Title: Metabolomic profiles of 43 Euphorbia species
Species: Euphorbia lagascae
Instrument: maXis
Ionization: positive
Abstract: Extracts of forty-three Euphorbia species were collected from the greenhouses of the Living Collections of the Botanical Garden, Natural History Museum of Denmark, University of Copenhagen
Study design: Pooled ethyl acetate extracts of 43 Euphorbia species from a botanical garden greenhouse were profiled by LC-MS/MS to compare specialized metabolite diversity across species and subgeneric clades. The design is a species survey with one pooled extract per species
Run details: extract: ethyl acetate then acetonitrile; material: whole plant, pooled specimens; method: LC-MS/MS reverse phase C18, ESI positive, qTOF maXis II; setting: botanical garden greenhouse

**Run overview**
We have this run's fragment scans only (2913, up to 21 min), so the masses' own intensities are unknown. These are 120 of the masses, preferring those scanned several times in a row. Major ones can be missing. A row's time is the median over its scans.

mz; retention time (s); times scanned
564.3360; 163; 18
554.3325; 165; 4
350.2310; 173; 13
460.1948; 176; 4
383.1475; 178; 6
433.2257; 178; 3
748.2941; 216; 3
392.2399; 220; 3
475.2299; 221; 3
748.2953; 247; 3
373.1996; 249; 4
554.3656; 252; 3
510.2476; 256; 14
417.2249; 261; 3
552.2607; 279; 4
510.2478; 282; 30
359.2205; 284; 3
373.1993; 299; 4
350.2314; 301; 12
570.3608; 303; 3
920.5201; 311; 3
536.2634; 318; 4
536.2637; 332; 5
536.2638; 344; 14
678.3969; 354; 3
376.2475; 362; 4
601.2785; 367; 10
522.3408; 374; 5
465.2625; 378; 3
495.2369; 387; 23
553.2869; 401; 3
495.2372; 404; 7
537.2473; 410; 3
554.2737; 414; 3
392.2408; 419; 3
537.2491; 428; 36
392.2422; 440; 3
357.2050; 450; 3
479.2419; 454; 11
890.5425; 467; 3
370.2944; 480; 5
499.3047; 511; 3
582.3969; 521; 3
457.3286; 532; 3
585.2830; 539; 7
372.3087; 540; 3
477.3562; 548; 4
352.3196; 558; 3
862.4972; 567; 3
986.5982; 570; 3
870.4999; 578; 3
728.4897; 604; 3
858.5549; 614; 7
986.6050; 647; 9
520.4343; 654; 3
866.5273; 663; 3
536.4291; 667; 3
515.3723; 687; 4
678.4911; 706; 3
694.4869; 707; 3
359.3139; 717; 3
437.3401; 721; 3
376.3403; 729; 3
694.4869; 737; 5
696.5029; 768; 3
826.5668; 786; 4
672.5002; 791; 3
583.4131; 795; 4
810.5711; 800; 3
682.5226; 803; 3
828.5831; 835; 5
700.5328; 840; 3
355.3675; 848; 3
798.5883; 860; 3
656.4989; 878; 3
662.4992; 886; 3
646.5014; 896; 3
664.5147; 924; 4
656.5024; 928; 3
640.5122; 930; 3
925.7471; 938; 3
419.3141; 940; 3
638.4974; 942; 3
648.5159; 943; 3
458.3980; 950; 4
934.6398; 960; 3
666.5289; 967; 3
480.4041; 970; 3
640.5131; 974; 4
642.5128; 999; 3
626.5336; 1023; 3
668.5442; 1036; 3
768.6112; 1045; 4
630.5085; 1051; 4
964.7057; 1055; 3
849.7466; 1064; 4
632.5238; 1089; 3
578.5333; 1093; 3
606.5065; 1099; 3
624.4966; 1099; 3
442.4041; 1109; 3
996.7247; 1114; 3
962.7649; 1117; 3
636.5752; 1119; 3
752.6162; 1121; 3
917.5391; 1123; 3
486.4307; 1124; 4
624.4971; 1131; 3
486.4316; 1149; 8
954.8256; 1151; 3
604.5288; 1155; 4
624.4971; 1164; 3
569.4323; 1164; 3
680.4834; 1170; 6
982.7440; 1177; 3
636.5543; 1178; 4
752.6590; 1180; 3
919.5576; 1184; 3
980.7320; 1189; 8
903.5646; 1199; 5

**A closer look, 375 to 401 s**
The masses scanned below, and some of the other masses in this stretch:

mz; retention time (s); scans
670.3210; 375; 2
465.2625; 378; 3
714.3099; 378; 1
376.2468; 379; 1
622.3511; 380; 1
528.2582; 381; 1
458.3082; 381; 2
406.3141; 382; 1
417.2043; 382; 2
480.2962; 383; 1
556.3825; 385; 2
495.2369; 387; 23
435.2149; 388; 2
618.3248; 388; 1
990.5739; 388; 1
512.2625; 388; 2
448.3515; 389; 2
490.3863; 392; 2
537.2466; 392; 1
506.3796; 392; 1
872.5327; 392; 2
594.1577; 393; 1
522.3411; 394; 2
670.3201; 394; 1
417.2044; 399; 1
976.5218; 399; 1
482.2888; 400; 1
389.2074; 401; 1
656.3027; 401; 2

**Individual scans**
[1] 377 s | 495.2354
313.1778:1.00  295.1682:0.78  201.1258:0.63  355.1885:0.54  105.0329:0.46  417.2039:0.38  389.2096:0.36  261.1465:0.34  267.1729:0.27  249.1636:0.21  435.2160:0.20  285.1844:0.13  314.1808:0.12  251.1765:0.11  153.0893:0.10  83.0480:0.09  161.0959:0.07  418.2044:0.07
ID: Best ion formula, uncertain: C29H35O7+.
Assigned peaks:
- 83.0480: C5H7O+
- 105.0329: C7H5O+
- 153.0893: C9H13O2+
- 201.1258: C14H17O+
- 251.1765: C19H23+
- 261.1465: C16H21O3+
- 267.1729: C19H23O+
- 295.1682: C20H23O2+
- 313.1778: C20H25O3+
- 355.1885: C22H27O4+
- 389.2096: C26H29O3+
- 417.2039: C27H29O4+ loss of C2H6O3

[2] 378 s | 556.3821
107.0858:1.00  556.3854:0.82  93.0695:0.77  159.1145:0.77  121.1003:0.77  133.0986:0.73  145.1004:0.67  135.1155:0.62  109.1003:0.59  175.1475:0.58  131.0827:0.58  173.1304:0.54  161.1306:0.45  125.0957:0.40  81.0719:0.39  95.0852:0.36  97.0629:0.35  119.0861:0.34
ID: Small ions: 173.1304 C13H17+, 145.1004 C11H13+, 125.0957 C8H13O+, 109.1003 C8H13+, 95.0852 C7H11+, 93.0695 C7H9+.

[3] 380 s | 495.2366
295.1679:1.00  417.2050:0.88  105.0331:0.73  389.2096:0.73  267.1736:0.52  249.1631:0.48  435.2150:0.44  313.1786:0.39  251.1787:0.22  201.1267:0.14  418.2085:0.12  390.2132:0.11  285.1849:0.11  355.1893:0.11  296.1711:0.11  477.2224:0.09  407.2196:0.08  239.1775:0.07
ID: Composition C29H35O7+; not identified further. Class: Prenol lipids.
Assigned peaks:
- 105.0331: C7H5O+
- 201.1267: C14H17O+
- 239.1775: C18H23+
- 249.1631: C19H21+
- 251.1787: C19H23+
- 267.1736: C19H23O+
- 295.1679: C20H23O2+
- 313.1786: C20H25O3+
- 355.1893: C22H27O4+
- 389.2096: C26H29O3+
- 407.2196: C26H31O4+ loss of C3H4O3
- 417.2050: C27H29O4+ loss of C2H6O3
- 435.2150: C27H31O5+ loss of C2H4O2
- 477.2224: C29H33O6+ loss of H2O

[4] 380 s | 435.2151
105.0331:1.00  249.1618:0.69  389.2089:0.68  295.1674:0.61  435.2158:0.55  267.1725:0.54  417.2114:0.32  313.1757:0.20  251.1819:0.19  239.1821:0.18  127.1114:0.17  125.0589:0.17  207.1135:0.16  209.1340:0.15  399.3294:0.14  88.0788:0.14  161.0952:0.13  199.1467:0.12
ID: Composition C27H31O5+; not identified further.
Assigned peaks:
- 105.0331: C7H5O+
- 125.0589: C7H9O2+
- 127.1114: C8H15O+
- 161.0952: C11H13O+
- 199.1467: C15H19+
- 249.1618: C19H21+
- 267.1725: C19H23O+
- 295.1674: C20H23O2+
- 313.1757: C20H25O3+
- 389.2089: C26H29O3+ loss of CH2O2
- 435.2158: precursor

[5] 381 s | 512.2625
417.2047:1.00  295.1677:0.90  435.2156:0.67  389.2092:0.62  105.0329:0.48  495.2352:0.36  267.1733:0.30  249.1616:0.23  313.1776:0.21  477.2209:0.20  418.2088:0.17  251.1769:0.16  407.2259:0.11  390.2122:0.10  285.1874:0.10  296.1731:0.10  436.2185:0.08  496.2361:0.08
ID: C29H38NO7+; most likely C29H34O7 as [M+NH4]+. No structure assigned.
Assigned peaks:
- 105.0329: C7H5O+
- 249.1616: C19H21+
- 251.1769: C19H23+
- 267.1733: C19H23O+
- 295.1677: C20H23O2+
- 313.1776: C20H25O3+
- 389.2092: C26H29O3+
- 407.2259: C22H33NO6+•
- 417.2047: C27H29O4+
- 435.2156: C27H31O5+ loss of C2H7NO2
- 477.2209: C29H33O6+ loss of H2O + NH3
- 495.2352: C29H35O7+ loss of NH3

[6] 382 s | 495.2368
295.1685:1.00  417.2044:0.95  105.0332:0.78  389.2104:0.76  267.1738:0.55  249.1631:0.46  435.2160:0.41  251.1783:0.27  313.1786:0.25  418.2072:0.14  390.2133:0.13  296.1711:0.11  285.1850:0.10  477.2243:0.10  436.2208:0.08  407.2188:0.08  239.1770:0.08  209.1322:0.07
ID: Elutes with scan 5, and together they fit one molecule, C29H34O7, as [M+NH4]+ there and [M+H]+ here. The ion is then C29H35O7+.
Assigned peaks:
- 105.0332: C7H5O+
- 239.1770: C18H23+
- 249.1631: C19H21+
- 251.1783: C19H23+
- 295.1685: C20H23O2+
- 313.1786: C20H25O3+
- 407.2188: C26H31O4+ loss of C3H4O3
- 417.2044: C27H29O4+ loss of C2H6O3
- 477.2243: C29H33O6+ loss of H2O

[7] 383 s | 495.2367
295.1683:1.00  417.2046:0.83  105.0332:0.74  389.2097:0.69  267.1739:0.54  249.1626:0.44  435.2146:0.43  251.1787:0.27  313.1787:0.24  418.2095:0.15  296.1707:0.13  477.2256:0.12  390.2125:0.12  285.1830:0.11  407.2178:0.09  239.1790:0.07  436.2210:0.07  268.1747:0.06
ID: Comes out with scan 5, and the two masses fit one molecule, C29H34O7, as [M+NH4]+ there and [M+H]+ here. The ion is then C29H35O7+.
Assigned peaks:
- 105.0332: C7H5O+
- 249.1626: C19H21+
- 251.1787: C19H23+
- 285.1830: C19H25O2+
- 295.1683: C20H23O2+
- 313.1787: C20H25O3+
- 389.2097: C26H29O3+
- 407.2178: C26H31O4+ loss of C3H4O3
- 417.2046: C27H29O4+ loss of C2H6O3
- 435.2146: C27H31O5+ loss of C2H4O2
- 477.2256: C29H33O6+ loss of H2O

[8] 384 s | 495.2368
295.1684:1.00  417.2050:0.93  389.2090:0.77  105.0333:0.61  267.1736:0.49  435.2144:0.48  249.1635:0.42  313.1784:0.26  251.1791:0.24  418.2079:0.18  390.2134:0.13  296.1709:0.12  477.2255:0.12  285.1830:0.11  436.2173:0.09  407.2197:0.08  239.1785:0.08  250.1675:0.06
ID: Elutes with scan 5, and the two masses fit one molecule, C29H34O7, as [M+NH4]+ there and [M+H]+ here. So this ion is probably C29H35O7+.
Assigned peaks:
- 105.0333: C7H5O+
- 239.1785: C18H23+
- 267.1736: C19H23O+
- 285.1830: C19H25O2+
- 295.1684: C20H23O2+
- 313.1784: C20H25O3+
- 389.2090: C26H29O3+
- 407.2197: C26H31O4+ loss of C3H4O3
- 417.2050: C27H29O4+ loss of C2H6O3
- 435.2144: C27H31O5+ loss of C2H4O2
- 477.2255: C29H33O6+ loss of H2O

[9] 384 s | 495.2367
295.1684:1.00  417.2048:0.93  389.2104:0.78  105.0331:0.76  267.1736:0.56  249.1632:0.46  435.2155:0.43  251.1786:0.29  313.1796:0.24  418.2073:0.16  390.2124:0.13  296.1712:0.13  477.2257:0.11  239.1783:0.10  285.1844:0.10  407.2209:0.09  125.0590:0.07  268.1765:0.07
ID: Appears at about the same time as scan 5, and the two masses fit one molecule, C29H34O7, as [M+NH4]+ there and [M+H]+ here. That would make the ion C29H35O7+.
Assigned peaks:
- 105.0331: C7H5O+
- 125.0590: C7H9O2+
- 239.1783: C18H23+
- 249.1632: C19H21+
- 251.1786: C19H23+
- 267.1736: C19H23O+
- 295.1684: C20H23O2+
- 417.2048: C27H29O4+ loss of C2H6O3
- 435.2155: C27H31O5+ loss of C2H4O2
- 477.2257: C29H33O6+ loss of H2O

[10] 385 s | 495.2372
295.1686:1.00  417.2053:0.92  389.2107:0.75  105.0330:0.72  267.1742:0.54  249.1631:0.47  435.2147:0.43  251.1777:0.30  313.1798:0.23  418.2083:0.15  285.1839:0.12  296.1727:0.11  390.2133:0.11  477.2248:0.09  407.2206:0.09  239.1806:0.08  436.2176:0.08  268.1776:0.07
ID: Elutes with scan 5, and the two masses fit one molecule, C29H34O7, as [M+NH4]+ there and [M+H]+ here. That would make the ion C29H35O7+.
Assigned peaks:
- 105.0330: C7H5O+
- 249.1631: C19H21+
- 251.1777: C19H23+
- 285.1839: C19H25O2+
- 295.1686: C20H23O2+
- 407.2206: C26H31O4+ loss of C3H4O3
- 435.2147: C27H31O5+ loss of C2H4O2
- 477.2248: C29H33O6+ loss of H2O

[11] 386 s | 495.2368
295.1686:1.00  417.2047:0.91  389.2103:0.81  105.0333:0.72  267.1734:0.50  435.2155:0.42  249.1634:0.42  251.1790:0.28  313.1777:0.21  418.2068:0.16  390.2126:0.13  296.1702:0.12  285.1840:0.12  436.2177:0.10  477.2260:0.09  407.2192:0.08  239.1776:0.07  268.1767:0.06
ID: Appears at about the same time as scan 5, and together they fit one molecule, C29H34O7, as [M+NH4]+ there and [M+H]+ here. That would make the ion C29H35O7+.
Assigned peaks:
- 105.0333: C7H5O+
- 239.1776: C18H23+
- 267.1734: C19H23O+
- 285.1840: C19H25O2+
- 295.1686: C20H23O2+
- 313.1777: C20H25O3+
- 389.2103: C26H29O3+
- 407.2192: C26H31O4+ loss of C3H4O3
- 417.2047: C27H29O4+ loss of C2H6O3
- 435.2155: C27H31O5+ loss of C2H4O2
- 477.2260: C29H33O6+ loss of H2O

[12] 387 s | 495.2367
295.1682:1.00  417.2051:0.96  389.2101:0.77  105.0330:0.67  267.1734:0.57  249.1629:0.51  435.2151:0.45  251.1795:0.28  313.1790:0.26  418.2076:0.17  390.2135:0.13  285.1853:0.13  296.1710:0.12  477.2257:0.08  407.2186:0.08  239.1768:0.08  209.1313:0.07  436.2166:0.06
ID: Appears at about the same time as scan 5, and the two masses fit one molecule, C29H34O7, as [M+NH4]+ there and [M+H]+ here. That would make the ion C29H35O7+.
Assigned peaks:
- 105.0330: C7H5O+
- 209.1313: C16H17+
- 239.1768: C18H23+
- 249.1629: C19H21+
- 267.1734: C19H23O+
- 295.1682: C20H23O2+
- 313.1790: C20H25O3+
- 389.2101: C26H29O3+
- 407.2186: C26H31O4+ loss of C3H4O3
- 417.2051: C27H29O4+ loss of C2H6O3
- 435.2151: C27H31O5+ loss of C2H4O2
- 477.2257: C29H33O6+ loss of H2O

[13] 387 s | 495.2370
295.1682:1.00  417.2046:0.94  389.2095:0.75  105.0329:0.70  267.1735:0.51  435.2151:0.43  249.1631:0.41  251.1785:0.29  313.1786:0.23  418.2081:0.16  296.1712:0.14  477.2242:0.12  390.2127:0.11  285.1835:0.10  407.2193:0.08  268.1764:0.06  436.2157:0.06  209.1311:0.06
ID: Elutes with scan 5, and together they fit one molecule, C29H34O7, as [M+NH4]+ there and [M+H]+ here. The ion is then C29H35O7+.
Assigned peaks:
- 105.0329: C7H5O+
- 209.1311: C16H17+
- 249.1631: C19H21+
- 251.1785: C19H23+
- 267.1735: C19H23O+
- 285.1835: C19H25O2+
- 295.1682: C20H23O2+
- 313.1786: C20H25O3+
- 389.2095: C26H29O3+
- 407.2193: C26H31O4+ loss of C3H4O3
- 417.2046: C27H29O4+ loss of C2H6O3
- 435.2151: C27H31O5+ loss of C2H4O2
- 477.2242: C29H33O6+ loss of H2O

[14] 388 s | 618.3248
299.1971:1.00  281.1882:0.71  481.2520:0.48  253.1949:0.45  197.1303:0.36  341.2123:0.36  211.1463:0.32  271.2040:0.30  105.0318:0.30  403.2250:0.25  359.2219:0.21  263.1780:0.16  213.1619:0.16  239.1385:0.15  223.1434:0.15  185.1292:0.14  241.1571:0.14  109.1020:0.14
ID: Composition C33H48NO10+; not identified further.
Assigned peaks:
- 105.0318: C7H5O+
- 197.1303: C15H17+
- 211.1463: C16H19+
- 213.1619: C16H21+
- 241.1571: C17H21O+
- 263.1780: C20H23+
- 271.2040: C19H27O+
- 281.1882: C20H25O+
- 299.1971: C20H27O2+
- 359.2219: C25H29NO+•
- 481.2520: C29H37O6+

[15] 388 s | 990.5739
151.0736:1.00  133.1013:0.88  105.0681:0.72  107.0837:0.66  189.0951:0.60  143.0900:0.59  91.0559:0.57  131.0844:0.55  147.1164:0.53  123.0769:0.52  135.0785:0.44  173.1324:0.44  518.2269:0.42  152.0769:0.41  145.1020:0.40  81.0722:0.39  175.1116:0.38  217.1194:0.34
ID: Best ion formula, uncertain: C53H84NO16+.

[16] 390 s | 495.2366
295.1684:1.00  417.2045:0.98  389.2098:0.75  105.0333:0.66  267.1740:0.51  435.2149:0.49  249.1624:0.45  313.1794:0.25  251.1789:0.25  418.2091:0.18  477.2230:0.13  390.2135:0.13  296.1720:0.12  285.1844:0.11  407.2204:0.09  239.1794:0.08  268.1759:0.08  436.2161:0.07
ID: Comes out with scan 5, and together they fit one molecule, C29H34O7, as [M+NH4]+ there and [M+H]+ here. That would make the ion C29H35O7+.
Assigned peaks:
- 105.0333: C7H5O+
- 249.1624: C19H21+
- 251.1789: C19H23+
- 295.1684: C20H23O2+
- 389.2098: C26H29O3+
- 407.2204: C26H31O4+ loss of C3H4O3
- 417.2045: C27H29O4+ loss of C2H6O3
- 435.2149: C27H31O5+ loss of C2H4O2
- 477.2230: C29H33O6+ loss of H2O

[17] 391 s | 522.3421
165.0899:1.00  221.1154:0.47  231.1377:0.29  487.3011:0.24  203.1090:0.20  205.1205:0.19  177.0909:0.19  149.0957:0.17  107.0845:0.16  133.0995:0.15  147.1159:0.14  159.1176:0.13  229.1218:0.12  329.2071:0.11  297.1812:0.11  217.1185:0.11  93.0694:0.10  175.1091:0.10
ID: C29H48NO7+; most likely C29H44O7 as [M+NH4]+. No structure assigned.
Assigned peaks:
- 93.0694: C7H9+
- 107.0845: C8H11+
- 149.0957: C10H13O+
- 165.0899: C10H13O2+
- 205.1205: C13H17O2+
- 221.1154: C13H17O3+
- 229.1218: C15H17O2+
- 329.2071: C21H29O3+
- 487.3011: C29H43O6+ loss of H2O + NH3

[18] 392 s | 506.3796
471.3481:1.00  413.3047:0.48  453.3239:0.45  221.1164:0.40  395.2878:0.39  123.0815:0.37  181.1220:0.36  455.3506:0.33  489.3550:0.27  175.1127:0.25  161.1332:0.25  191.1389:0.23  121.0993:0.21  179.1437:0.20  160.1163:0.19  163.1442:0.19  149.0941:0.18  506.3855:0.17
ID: Unassigned.

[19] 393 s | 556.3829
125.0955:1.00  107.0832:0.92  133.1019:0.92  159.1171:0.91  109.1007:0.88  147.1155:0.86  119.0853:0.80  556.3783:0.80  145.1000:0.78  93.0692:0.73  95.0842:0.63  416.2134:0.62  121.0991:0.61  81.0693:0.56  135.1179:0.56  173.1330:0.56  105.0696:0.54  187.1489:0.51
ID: C30H54NO8+; most likely C30H50O8 as [M+NH4]+. No structure assigned. Class: Prenol lipids.
Assigned peaks:
- 81.0693: C6H9+
- 93.0692: C7H9+
- 95.0842: C7H11+
- 105.0696: C8H9+
- 109.1007: C8H13+
- 119.0853: C9H11+
- 125.0955: C8H13O+
- 145.1000: C11H13+
- 556.3783: precursor

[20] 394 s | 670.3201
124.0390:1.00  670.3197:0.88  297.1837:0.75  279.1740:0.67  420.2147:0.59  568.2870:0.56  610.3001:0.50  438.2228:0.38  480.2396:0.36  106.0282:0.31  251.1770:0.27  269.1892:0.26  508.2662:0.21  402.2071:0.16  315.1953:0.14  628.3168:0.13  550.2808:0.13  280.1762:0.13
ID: [M+H]+ of C36H47NO11; a weak lead is C=C1CC(OC(C)=O)C(OC(=O)c2cccnc2)C(C)(C)C=CC(C)C(=O)C2(OC(C)=O)CC(C)C(OC(=O)C(C)C)C2C1OC(C)=O or something close to it.
Assigned peaks:
- 106.0282: C6H4NO+
- 124.0390: C6H6NO2+
- 251.1770: C19H23+
- 269.1892: C19H25O+
- 297.1837: C20H25O2+
- 315.1953: C23H25N+•
- 420.2147: C26H30NO4+
- 438.2228: C26H32NO5+
- 480.2396: C21H38NO11+
- 508.2662: C30H38NO6+
- 568.2870: C32H42NO8+
- 628.3168: C35H48O10+•
- 670.3197: precursor
Structure candidates for C36H47NO11 [M+H]+, most likely first:
- C=C1CC(OC(C)=O)C(OC(=O)c2cccnc2)C(C)(C)C=CC(C)C(=O)C2(OC(C)=O)CC(C)C(OC(=O)C(C)C)C2C1OC(C)=O (0.24)
- Esulatin M, (rel)-, C=C1C(OC(=O)C(C)C)CC(OC(=O)c2cccnc2)C(C)(C)C=CC(C)C(=O)C2(OC(C)=O)CC(C)C(OC(C)=O)C2C1OC(C)=O (0.09)
- other (0.67)

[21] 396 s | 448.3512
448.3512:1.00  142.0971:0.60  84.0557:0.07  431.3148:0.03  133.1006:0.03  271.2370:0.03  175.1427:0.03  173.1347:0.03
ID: Tentative formulas, best first: C26H46N3O3+, score 0.45.

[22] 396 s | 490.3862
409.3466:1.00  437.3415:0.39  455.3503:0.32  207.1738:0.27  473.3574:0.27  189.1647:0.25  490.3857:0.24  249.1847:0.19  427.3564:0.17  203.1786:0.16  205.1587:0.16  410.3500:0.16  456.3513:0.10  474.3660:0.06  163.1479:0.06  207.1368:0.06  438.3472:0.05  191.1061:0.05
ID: Composition C30H52NO4+; not identified further. A better scan would help confirm this.

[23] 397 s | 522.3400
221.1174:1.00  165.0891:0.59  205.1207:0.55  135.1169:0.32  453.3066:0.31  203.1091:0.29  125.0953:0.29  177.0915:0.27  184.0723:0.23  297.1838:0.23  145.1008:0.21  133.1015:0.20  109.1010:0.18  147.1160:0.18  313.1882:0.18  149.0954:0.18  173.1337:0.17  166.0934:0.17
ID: Best ion formula, uncertain: C29H48NO7+.

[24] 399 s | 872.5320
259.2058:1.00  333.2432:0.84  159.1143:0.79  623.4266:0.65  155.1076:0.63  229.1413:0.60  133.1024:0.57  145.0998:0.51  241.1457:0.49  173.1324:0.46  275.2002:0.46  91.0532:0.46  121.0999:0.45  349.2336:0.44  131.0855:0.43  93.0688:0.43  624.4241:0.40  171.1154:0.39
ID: Small ions: 171.1154 C13H15+, 145.0998 C11H13+, 93.0688 C7H9+, 91.0532 C7H7+.

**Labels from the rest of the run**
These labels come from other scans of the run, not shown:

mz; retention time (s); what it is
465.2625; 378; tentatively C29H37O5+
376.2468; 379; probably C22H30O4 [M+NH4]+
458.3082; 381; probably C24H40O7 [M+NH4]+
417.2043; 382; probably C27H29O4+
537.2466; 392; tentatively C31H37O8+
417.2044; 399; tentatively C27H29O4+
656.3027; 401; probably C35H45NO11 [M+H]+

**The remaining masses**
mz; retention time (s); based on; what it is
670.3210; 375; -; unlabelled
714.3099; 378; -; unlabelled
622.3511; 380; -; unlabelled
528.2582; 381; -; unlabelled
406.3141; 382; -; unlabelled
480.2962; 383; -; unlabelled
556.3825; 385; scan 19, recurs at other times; probably C30H50O8 [M+NH4]+ (perhaps background, or a peak's tail)
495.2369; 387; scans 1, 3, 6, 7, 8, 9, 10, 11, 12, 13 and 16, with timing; probably [M+H]+ of the molecule that gives 512.2625 (C29H34O7)
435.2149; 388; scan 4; C27H31O5+
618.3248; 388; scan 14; C33H48NO10+
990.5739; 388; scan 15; tentatively C53H84NO16+
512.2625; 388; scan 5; probably C29H34O7 [M+NH4]+
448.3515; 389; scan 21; unlabelled
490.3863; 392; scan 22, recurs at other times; probably C30H52NO4+ (perhaps background, or a peak's tail)
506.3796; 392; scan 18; unlabelled
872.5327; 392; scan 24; unlabelled
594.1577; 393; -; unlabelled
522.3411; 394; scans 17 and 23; probably C29H44O7 [M+NH4]+
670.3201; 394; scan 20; tentatively C=C1CC(OC(C)=O)C(OC(=O)c2cccnc2)C(C)(C)C=CC(C)C(=O)C2(OC(C)=O)CC(C)C(OC(=O)C(C)C)C2C1OC(C)=O or an isomer, C36H47NO11 [M+H]+
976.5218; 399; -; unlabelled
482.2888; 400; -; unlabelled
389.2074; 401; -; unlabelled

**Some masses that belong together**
- At 388 s, 2 masses probably come from one molecule, C29H34O7: 512.2625 [M+NH4]+ and 495.2369 [M+H]+.